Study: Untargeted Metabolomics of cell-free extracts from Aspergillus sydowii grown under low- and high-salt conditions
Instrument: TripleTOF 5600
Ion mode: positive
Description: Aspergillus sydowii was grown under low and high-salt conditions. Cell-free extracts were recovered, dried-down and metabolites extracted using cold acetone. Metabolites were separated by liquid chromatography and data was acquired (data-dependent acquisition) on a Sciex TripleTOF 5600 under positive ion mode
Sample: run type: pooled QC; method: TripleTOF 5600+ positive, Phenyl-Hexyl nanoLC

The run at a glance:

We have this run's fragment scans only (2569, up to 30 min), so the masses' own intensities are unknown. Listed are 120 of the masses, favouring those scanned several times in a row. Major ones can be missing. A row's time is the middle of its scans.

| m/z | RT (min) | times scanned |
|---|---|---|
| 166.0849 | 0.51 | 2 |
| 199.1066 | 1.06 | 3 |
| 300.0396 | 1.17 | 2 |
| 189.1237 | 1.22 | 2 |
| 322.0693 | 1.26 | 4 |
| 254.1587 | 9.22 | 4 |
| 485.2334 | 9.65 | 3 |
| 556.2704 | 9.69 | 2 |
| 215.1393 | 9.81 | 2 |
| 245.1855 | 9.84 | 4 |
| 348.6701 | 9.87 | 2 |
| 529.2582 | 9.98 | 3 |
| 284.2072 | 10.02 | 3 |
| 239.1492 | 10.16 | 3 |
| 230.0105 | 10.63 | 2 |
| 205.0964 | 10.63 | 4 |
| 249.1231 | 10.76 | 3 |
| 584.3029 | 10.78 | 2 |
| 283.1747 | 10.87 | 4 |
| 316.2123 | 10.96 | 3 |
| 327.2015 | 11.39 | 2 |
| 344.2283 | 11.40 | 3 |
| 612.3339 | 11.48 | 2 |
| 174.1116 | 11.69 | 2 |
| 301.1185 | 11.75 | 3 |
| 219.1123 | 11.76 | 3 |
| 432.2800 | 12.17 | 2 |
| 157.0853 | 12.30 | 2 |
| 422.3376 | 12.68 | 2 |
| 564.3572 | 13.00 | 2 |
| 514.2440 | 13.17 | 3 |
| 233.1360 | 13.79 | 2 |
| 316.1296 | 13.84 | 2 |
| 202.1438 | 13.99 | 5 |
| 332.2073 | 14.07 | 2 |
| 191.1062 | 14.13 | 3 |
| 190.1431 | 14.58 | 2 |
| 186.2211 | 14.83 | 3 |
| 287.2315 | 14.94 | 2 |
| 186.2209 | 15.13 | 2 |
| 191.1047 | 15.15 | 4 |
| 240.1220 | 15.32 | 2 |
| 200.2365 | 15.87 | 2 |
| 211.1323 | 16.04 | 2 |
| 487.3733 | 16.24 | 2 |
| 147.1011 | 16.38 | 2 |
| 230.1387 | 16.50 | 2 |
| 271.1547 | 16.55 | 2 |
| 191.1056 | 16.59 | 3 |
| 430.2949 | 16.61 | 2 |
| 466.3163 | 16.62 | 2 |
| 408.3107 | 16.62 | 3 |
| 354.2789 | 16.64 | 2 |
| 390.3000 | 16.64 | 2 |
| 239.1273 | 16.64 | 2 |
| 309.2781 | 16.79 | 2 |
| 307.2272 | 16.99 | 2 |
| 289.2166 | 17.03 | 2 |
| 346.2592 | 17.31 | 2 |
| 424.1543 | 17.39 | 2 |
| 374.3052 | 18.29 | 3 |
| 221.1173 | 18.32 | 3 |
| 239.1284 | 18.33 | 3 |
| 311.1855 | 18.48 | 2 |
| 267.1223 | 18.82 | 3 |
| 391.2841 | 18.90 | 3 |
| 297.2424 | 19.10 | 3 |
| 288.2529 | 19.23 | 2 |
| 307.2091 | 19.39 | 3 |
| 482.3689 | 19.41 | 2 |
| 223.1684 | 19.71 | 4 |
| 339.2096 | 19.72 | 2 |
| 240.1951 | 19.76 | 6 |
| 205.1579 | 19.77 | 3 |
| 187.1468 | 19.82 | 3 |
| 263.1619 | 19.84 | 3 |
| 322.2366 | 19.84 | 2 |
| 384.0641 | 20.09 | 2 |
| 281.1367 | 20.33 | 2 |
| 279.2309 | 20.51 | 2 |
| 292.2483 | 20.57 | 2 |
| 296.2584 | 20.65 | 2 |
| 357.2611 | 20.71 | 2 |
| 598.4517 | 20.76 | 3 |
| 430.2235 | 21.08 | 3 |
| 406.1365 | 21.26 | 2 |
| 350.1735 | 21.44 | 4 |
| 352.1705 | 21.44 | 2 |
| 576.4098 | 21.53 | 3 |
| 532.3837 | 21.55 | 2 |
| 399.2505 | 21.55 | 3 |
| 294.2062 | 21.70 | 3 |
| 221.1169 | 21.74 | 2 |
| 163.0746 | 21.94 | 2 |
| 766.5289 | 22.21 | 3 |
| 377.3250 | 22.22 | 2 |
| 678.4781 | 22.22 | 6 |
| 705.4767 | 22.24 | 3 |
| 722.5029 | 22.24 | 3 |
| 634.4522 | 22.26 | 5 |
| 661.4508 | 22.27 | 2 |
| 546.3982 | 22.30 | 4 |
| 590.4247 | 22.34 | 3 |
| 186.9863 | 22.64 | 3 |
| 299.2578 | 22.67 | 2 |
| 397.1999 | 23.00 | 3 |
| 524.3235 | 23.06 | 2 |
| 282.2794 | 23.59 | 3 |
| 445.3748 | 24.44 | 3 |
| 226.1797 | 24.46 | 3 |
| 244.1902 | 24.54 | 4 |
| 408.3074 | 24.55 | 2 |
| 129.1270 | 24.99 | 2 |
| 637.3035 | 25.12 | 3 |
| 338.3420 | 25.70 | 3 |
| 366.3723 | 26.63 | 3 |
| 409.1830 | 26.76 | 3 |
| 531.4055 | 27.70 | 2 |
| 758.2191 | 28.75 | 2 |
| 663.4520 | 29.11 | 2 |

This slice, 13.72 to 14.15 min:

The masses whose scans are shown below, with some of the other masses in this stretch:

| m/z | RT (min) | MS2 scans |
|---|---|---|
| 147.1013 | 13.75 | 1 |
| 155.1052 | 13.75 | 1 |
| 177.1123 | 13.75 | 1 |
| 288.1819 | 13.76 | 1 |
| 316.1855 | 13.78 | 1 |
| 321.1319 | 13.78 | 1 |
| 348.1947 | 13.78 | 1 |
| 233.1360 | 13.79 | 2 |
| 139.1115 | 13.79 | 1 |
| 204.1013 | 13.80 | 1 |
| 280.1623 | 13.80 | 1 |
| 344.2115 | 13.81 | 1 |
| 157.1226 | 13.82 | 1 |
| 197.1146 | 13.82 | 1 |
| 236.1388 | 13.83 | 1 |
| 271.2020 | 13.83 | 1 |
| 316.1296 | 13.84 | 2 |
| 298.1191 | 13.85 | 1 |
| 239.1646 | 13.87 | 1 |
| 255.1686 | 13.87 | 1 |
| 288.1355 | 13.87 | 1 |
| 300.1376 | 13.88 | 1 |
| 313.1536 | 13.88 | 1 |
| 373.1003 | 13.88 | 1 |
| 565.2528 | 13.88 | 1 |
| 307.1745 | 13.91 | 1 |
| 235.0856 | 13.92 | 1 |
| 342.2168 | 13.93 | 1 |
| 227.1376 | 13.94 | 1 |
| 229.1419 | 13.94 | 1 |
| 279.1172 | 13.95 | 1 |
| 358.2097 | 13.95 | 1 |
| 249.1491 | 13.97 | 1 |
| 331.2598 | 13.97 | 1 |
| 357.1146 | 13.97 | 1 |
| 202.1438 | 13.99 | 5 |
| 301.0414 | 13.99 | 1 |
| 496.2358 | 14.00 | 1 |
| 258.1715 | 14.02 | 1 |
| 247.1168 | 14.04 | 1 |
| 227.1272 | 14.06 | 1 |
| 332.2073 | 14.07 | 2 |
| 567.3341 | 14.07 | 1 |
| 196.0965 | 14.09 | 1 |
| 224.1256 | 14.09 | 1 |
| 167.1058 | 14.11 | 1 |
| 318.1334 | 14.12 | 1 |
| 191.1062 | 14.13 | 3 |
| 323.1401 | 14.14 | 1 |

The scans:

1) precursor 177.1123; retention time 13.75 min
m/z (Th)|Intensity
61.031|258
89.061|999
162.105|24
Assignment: Composition C8H17O4+; not identified further.
Peak assignments:
89.061 C4H9O2+

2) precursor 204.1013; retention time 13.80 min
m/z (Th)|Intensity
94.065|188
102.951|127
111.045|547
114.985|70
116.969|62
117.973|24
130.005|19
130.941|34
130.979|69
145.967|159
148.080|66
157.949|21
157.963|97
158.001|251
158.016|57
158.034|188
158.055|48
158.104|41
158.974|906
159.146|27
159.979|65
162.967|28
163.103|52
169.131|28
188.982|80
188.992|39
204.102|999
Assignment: Best ion formula, uncertain: C12H14NO2+.

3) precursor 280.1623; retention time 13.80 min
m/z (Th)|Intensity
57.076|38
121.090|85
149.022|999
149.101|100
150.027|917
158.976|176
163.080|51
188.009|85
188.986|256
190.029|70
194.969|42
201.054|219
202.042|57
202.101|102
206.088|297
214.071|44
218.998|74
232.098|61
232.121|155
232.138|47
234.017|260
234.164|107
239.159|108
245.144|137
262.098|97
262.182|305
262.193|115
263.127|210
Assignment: Best ion formula, uncertain: C16H23O4+. What was isolated is the M+1 isotope of that ion.

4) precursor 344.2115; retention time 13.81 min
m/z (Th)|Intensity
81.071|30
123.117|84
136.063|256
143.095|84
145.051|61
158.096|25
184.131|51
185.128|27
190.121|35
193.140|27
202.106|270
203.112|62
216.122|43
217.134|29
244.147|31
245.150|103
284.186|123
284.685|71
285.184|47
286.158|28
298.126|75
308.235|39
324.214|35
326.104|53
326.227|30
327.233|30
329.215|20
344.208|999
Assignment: Precursor loses HCl to 308.235. Small ions: 123.117 C9H15+, 81.071 C6H9+.

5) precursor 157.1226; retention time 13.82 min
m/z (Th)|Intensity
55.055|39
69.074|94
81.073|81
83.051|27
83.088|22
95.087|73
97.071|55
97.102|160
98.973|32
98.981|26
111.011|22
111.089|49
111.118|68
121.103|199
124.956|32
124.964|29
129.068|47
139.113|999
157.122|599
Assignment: C9H17O2+; most likely C9H16O2 as [M+H]+. No structure assigned. A better scan would help confirm this.
Structure candidates for C9H16O2 [M+H]+, most likely first:
Delta-nonalactone, CCCCC1CCCC(=O)O1 18%
-Nonanolactone, CCCCCC1CCC(=O)O1 5%
Ethyl 4-heptenoate, CCC=CCCC(=O)OCC 4%
7-propan-2-yloxepan-2-one, CC(C)C1CCCCC(=O)O1 3%
something else 70%
Peak assignments:
157.122 C9H17O2+ (precursor)
139.113 C9H15O+
111.118 C8H15+
97.102 C7H13+
95.087 C7H11+

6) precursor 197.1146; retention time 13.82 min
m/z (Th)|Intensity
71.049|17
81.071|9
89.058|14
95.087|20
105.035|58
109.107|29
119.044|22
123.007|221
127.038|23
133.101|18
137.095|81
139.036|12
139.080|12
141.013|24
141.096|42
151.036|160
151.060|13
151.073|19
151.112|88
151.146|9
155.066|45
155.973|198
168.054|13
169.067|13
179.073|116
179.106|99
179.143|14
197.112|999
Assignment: Precursor loses H2O to 179.106, C2H4O2 to 137.095. Small ions: 89.058 C4H9O2+.

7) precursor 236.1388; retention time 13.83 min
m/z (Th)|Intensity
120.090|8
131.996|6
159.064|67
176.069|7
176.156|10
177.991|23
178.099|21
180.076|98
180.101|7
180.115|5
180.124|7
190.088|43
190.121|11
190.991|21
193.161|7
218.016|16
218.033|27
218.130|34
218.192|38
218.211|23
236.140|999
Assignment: Precursor loses H2O to 218.130, C4H8 to 180.076.

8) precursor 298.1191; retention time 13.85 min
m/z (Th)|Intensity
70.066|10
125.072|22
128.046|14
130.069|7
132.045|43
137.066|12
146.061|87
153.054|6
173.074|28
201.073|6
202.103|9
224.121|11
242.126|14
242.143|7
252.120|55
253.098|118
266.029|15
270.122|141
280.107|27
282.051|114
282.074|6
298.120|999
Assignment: Composition C16H16N3O3+; not identified further. A better scan would help confirm this.

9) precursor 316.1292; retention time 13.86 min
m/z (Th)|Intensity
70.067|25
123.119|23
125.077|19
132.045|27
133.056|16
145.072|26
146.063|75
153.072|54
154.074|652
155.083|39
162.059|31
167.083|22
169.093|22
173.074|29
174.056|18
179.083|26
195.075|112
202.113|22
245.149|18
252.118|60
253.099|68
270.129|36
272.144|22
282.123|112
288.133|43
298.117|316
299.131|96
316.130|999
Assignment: C16H18N3O4+; most likely C16H17N3O4 as [M+H]+. No structure assigned.
Structure candidates for C16H17N3O4 [M+H]+, most likely first:
Asperochramide D, O=C1NC(CC2(O)C(=O)Nc3ccccc32)C(=O)N2CCCC12 11%
something else 89%
Peak assignments:
316.130 C16H18N3O4+ (precursor)
298.117 C16H16N3O3+
288.133 C15H18N3O3+
253.099 C15H13N2O2+
195.075 C9H11N2O3+
155.083 C7H11N2O2+
153.072 C12H9+
132.045 C8H6NO+

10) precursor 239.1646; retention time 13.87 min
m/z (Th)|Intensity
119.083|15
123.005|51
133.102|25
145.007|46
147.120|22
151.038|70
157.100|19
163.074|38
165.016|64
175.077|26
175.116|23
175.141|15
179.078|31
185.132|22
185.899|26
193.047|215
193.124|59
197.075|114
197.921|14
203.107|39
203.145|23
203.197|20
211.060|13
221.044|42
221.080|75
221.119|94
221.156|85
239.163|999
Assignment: Best ion formula, uncertain: C14H23O3+. This ion alone may not settle the call.

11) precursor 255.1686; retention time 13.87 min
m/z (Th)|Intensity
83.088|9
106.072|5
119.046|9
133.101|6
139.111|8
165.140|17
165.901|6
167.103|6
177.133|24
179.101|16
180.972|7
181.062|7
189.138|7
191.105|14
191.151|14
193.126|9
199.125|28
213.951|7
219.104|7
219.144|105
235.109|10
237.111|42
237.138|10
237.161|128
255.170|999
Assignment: Precursor loses H2O to 237.161.

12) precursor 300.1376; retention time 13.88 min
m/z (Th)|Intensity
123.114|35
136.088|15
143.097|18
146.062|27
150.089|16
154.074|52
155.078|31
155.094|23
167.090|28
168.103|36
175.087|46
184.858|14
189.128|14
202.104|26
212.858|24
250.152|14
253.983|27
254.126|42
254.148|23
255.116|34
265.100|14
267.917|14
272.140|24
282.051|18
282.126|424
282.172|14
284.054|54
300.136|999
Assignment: Precursor loses H2O to 282.126. Ranked ion formulas (unconfirmed): C13H22N3O3S+, score 0.54. If right, neutral C13H21N3O3S, [M+H]+. Assuming C13H22N3O3S+: fragment formulas: 282.126 C13H20N3O2S+, 255.116 C12H19N2O2S+, 254.148 C12H20N3O3+, 175.087 C10H11N2O+, 168.103 C9H14NO2+, 167.090 C10H15S+, 146.062 C6H12NOS+.

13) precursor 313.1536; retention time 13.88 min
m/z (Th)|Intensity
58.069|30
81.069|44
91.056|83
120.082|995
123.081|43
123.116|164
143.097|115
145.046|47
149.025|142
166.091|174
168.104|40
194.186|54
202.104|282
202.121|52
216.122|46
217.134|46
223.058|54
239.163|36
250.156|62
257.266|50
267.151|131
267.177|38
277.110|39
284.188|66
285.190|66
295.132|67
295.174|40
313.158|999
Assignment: C18H21N2O3+; most likely C18H20N2O3 as [M+H]+. No structure assigned. Likely class: Carboxylic acids and derivatives.
Structure candidates for C18H20N2O3 [M+H]+, most likely first:
Phe-Phe, NC(Cc1ccccc1)C(=O)NC(Cc1ccccc1)C(=O)O 34%
something else 66%
Peak assignments:
313.158 C18H21N2O3+ (precursor)
267.151 C17H19N2O+
217.134 C13H17N2O+
168.104 C9H14NO2+
149.025 C8H5O3+
123.116 C9H15+
123.081 C8H11O+
120.082 C8H10N+
91.056 C7H7+
81.069 C6H9+

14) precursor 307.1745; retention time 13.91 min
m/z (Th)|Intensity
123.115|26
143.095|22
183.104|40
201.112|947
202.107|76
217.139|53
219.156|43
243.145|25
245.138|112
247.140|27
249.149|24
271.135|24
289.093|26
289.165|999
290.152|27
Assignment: Precursor loses H2O to 289.165. Ranked ion formulas (unconfirmed): C14H27O7+, score 0.85; C15H23N4O3+, score 0.13. If right, neutral C14H26O7, [M+H]+. Assuming C14H27O7+: peaks explained: 289.165 C14H25O6+, 245.138 C12H21O5+, 201.112 C10H17O4+.

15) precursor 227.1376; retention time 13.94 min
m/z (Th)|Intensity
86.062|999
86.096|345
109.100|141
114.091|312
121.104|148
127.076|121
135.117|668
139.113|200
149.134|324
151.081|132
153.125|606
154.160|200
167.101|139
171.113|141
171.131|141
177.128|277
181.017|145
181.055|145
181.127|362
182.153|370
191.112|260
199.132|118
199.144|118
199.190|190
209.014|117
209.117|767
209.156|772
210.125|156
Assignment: Precursor loses CO to 199.144. Small ions: 86.096 C5H12N+. Possible markers: 86.096 (leucine or isoleucine immonium).

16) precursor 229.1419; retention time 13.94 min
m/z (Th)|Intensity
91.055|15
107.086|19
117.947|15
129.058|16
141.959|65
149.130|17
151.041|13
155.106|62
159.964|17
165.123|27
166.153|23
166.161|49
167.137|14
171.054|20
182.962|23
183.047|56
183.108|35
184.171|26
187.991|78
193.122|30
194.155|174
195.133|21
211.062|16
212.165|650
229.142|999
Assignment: Best ion formula, uncertain: C10H22NaO4+. This ion alone may not settle the call.

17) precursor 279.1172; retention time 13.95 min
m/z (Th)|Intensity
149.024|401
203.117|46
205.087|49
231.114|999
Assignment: C14H19N2O2S+; most likely C14H18N2O2S as [M+H]+. No structure assigned.
Structure candidates for C14H18N2O2S [M+H]+, most likely first:
3-benzyl-6-(2-methylsulfanylethyl)piperazine-2,5-dione, CSCCC1NC(=O)C(Cc2ccccc2)NC1=O (in silico) 20%
something else 80%
Peak assignments:
231.114 C13H15N2O2+
203.117 C12H15N2O+

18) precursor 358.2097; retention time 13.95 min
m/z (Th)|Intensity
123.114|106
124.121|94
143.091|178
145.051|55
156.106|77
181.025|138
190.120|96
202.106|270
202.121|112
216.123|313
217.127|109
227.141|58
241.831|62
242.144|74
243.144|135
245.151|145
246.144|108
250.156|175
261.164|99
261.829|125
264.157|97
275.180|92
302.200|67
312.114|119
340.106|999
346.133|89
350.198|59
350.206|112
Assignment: Best ion formula, uncertain: C20H28N3O3+. This ion alone may not settle the call. Much of the strong signal is not assigned to this ion.

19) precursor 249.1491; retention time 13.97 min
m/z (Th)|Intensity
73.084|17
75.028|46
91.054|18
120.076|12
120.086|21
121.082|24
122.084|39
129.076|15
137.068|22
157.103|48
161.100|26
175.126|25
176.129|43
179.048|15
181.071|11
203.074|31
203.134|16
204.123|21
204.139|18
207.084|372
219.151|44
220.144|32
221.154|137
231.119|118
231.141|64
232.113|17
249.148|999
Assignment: Best ion formula, uncertain: C15H21O3+.

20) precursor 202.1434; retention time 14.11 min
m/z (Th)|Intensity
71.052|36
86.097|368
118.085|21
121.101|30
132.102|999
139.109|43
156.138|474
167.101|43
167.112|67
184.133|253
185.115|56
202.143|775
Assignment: C10H20NO3+; most likely C10H19NO3 as [M+H]+. No structure assigned.
Structure candidates for C10H19NO3 [M+H]+, most likely first:
3-methyl-2-(2-methylpropanoylamino)pentanoic acid, CCC(C)C(NC(=O)C(C)C)C(=O)O 6%
C4:0 N-Acyl Leucine, CCCC(=O)NC(CC(C)C)C(=O)O 4%
something else 90%
Peak assignments:
202.143 C10H20NO3+ (precursor)
184.133 C10H18NO2+
156.138 C9H18NO+
132.102 C6H14NO2+
86.097 C5H12N+

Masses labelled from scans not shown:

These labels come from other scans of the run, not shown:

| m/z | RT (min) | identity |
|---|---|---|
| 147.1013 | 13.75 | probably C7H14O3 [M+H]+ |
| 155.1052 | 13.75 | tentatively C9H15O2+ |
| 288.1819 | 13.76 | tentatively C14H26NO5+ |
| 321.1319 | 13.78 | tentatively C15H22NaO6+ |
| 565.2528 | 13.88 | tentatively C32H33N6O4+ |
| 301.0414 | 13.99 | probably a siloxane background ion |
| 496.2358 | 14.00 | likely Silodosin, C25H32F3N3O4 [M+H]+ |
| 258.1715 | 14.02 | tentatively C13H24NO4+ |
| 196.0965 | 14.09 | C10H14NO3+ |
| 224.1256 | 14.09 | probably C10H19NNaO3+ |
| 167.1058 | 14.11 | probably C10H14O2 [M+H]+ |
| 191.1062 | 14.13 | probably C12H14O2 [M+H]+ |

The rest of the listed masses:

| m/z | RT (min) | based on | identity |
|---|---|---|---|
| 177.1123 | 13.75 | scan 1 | C8H17O4+ |
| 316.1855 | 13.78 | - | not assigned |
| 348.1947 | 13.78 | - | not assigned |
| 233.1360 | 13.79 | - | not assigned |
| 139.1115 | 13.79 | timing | probably [M+H-H2O]+ of the molecule that gives 157.1226 (C9H16O2) |
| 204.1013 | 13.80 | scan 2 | tentatively C12H14NO2+ |
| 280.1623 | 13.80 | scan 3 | perhaps an isotope peak of C16H23O4+ |
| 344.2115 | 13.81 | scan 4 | not assigned |
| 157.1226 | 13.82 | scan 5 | probably C9H16O2 [M+H]+ |
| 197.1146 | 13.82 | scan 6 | not assigned |
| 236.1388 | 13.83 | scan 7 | not assigned |
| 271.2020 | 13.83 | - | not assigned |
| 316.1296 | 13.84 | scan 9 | probably C16H17N3O4 [M+H]+ |
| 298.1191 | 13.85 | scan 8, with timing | probably [M+H-H2O]+ of the molecule that gives 316.1296 (C16H17N3O4) |
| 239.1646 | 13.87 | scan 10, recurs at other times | tentatively C14H23O3+ (perhaps background, or a peak's tail) |
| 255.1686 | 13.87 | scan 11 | not assigned |
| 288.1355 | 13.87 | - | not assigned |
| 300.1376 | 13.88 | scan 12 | not assigned |
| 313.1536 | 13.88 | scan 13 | probably C18H20N2O3 [M+H]+ |
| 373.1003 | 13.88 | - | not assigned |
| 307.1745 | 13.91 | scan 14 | not assigned |
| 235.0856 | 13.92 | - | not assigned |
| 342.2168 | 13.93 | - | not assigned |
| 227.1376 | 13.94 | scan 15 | not assigned |
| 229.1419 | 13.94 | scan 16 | tentatively C10H22NaO4+ |
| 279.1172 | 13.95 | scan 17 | probably C14H18N2O2S [M+H]+ |
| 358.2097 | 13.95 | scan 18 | tentatively C20H28N3O3+ (the spectrum may be mixed) |
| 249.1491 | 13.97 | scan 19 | tentatively C15H21O3+ |
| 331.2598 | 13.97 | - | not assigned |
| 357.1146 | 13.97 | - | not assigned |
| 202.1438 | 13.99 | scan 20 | probably C10H19NO3 [M+H]+ |
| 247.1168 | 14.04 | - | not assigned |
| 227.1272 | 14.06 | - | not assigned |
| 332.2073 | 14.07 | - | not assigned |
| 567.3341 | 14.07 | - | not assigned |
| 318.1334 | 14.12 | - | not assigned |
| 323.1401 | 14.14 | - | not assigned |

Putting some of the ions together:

- At 13.82 min, 2 masses probably come from one molecule, C9H16O2: 157.1226 [M+H]+ and 139.1115 [M+H-H2O]+.
- At 13.84 min, 2 masses probably come from one molecule, C16H17N3O4: 316.1296 [M+H]+ and 298.1191 [M+H-H2O]+.